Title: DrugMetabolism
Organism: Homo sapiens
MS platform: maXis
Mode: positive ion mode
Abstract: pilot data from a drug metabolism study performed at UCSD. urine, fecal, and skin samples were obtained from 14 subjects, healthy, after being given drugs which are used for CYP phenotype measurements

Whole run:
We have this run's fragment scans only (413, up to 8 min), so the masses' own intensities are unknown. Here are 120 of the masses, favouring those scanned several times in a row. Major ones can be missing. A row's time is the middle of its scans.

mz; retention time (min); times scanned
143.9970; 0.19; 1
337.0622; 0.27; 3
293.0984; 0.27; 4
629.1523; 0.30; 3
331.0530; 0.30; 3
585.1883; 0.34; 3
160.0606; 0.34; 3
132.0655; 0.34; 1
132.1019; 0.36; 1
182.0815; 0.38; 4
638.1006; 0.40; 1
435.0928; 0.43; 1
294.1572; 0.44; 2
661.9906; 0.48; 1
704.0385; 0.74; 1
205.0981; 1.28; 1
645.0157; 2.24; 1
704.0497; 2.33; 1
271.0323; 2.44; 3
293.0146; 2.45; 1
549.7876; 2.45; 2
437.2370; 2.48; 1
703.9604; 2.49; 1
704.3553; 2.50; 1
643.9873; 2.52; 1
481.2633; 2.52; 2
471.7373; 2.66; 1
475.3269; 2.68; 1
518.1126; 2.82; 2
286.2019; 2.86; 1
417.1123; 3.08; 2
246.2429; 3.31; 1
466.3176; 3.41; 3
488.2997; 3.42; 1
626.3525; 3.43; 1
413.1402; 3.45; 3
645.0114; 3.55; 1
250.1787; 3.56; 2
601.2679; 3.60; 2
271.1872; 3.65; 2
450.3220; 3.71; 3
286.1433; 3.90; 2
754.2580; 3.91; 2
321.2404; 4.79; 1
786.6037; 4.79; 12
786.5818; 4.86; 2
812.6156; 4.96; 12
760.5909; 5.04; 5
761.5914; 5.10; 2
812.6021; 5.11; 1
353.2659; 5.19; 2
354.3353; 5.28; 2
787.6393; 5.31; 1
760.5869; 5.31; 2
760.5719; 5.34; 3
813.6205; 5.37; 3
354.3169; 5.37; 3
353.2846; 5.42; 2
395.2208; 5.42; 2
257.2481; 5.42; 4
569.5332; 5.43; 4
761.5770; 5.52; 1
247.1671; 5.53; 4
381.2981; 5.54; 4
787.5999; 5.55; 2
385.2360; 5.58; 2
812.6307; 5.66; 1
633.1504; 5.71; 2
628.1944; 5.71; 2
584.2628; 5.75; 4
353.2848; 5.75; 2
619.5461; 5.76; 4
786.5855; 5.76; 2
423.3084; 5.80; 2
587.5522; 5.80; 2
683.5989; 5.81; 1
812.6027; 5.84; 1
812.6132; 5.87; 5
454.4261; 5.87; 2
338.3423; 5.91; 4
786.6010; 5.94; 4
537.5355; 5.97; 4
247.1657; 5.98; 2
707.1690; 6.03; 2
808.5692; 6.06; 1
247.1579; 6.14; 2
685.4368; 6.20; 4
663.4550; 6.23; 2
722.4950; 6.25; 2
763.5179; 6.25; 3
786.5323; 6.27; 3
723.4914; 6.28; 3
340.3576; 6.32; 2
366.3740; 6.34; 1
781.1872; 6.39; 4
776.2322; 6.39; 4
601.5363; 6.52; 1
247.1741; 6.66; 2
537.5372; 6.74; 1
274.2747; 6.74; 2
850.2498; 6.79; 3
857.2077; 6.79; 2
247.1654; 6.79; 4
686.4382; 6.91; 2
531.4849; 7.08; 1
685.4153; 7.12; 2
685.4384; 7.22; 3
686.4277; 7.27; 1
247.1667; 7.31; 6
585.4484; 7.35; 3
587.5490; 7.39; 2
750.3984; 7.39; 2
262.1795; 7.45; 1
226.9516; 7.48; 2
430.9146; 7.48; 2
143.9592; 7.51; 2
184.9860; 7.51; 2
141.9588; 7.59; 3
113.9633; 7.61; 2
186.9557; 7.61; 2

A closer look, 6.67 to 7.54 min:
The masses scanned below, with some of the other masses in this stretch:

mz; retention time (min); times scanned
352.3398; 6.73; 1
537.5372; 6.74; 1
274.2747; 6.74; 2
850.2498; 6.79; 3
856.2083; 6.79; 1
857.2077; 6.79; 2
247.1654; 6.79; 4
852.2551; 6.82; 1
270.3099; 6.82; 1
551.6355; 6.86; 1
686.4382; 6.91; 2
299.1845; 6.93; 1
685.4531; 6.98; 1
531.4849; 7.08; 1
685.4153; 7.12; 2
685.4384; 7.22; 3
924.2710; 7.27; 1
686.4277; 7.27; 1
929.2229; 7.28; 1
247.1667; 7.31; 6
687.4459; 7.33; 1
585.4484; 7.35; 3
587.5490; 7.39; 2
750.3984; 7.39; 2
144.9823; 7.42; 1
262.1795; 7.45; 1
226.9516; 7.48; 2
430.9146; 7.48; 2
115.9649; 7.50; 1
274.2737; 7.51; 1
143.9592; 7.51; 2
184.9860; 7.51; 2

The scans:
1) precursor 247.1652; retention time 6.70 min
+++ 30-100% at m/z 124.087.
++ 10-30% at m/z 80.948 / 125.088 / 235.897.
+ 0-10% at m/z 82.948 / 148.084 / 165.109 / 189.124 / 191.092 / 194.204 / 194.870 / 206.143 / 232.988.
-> Tentative composition C12H19N6+. This scan alone may not settle the call. Confidence 0.90.
Peaks: 124.087: C6H10N3+

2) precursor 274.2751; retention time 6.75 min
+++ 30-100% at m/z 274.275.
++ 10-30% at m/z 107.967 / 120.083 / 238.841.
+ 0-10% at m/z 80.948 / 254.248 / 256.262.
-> Tentative composition C16H36NO2+. This scan alone may not settle the call.

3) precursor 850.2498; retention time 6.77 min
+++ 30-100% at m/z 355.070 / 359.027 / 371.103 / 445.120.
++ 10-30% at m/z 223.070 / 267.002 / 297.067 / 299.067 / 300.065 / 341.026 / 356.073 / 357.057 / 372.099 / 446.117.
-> Likely siloxane background ion. This scan alone may not settle the call. Confidence 0.93.

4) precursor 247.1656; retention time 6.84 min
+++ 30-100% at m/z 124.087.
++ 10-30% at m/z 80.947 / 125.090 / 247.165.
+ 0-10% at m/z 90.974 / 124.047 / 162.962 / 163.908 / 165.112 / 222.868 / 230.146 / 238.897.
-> Tentative composition C12H19N6+. This scan alone may not settle the call. Confidence 0.86.
Peaks: 124.087: C6H10N3+ | 165.112: C8H13N4+ loss of C4H6N2 | 247.165: precursor

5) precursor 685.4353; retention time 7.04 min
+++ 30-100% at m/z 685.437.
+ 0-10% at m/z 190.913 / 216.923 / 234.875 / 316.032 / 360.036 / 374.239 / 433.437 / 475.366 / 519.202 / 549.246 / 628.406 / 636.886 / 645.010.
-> Tentative composition C42H63NaO4P+. Another ion of the same compound would help confirm this.

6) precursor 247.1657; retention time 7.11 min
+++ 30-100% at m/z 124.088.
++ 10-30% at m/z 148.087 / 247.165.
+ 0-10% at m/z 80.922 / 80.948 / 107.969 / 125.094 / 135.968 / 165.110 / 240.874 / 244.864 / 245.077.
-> Tentative composition C12H19N6+. This scan alone may not settle the call. Confidence 0.90.
Peaks: 124.088: C6H10N3+ | 148.087: C8H10N3+ loss of C4H9N3 | 247.165: precursor

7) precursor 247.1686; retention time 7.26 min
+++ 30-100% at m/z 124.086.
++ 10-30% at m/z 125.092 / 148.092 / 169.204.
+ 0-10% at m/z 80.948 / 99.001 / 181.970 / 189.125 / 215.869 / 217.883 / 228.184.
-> Tentative composition C12H19N6+. This scan alone may not settle the call. Confidence 0.86.
Peaks: 124.086: C6H10N3+

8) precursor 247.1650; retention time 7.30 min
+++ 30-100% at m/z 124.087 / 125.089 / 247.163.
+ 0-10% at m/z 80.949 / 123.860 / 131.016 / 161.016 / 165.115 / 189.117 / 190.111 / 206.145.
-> Tentative composition C12H19N6+. This scan alone may not settle the call. Confidence 0.90.
Peaks: 124.087: C6H10N3+ | 247.163: precursor

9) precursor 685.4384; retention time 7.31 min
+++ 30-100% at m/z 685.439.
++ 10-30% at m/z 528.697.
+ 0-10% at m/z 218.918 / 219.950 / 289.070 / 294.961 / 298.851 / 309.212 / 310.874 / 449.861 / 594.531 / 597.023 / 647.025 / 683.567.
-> Tentative composition C42H63NaO4P+. Another ion of the same compound would help confirm this.

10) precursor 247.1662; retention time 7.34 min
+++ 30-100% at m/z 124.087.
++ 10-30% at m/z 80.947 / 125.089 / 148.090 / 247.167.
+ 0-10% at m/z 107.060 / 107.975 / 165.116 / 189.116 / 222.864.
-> Tentative composition C12H19N6+. This scan alone may not settle the call. Confidence 0.90.
Peaks: 107.060: C6H7N2+ | 124.087: C6H10N3+ | 247.167: precursor

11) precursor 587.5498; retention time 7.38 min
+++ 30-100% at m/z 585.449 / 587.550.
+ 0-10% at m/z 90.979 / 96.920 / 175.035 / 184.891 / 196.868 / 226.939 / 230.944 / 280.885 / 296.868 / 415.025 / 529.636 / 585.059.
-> Composition C36H72N2NaO2+; not identified further. Another ion of the same compound would help confirm this.

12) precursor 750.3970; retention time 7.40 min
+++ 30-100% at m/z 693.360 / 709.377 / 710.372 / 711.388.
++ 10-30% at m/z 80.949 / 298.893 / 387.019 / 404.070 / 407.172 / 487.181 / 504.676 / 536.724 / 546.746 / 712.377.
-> Formula candidates: C46H56NO8+ 0.16.

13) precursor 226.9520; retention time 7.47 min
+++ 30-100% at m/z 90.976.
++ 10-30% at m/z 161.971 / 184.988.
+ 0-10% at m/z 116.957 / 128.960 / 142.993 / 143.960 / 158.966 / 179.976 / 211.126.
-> Likely salt cluster ion. Confidence 0.80.

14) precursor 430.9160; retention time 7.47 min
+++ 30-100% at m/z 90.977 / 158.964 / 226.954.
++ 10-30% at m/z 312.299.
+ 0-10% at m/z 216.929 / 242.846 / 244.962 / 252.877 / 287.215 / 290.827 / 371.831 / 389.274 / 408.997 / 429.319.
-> Likely salt cluster ion. Confidence 0.80.

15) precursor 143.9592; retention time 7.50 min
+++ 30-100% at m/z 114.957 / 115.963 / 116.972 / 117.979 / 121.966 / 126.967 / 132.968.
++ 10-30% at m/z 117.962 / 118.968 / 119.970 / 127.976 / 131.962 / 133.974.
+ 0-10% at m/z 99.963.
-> Likely inorganic or metal-containing ion. Confidence 0.80.

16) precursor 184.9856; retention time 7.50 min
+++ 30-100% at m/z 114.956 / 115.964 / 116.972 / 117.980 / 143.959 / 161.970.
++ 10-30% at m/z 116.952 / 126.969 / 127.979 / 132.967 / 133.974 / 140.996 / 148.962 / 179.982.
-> Likely inorganic or metal-containing ion. Confidence 0.80.

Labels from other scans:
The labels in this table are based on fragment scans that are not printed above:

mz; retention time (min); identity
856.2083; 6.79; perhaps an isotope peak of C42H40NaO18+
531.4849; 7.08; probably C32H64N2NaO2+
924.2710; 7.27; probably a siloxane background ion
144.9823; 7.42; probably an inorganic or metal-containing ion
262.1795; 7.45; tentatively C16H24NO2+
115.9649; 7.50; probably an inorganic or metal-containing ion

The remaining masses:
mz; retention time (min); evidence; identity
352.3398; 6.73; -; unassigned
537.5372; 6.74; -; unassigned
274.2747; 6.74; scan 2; tentatively C16H36NO2+
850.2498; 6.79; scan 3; probably a siloxane background ion
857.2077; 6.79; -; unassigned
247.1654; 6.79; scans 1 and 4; tentatively C12H19N6+
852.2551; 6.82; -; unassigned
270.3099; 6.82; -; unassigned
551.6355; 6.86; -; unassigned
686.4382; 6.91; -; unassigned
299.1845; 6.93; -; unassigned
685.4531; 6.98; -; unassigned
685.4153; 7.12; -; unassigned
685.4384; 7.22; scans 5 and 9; tentatively C42H63NaO4P+
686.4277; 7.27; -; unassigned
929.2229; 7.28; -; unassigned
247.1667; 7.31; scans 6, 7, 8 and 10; tentatively C12H19N6+
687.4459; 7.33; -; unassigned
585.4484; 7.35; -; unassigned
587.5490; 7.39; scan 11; probably C36H72N2NaO2+
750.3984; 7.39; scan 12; unassigned
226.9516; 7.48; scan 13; probably a salt cluster ion
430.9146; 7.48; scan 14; probably a salt cluster ion
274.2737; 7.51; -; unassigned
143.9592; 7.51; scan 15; probably an inorganic or metal-containing ion
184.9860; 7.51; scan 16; probably an inorganic or metal-containing ion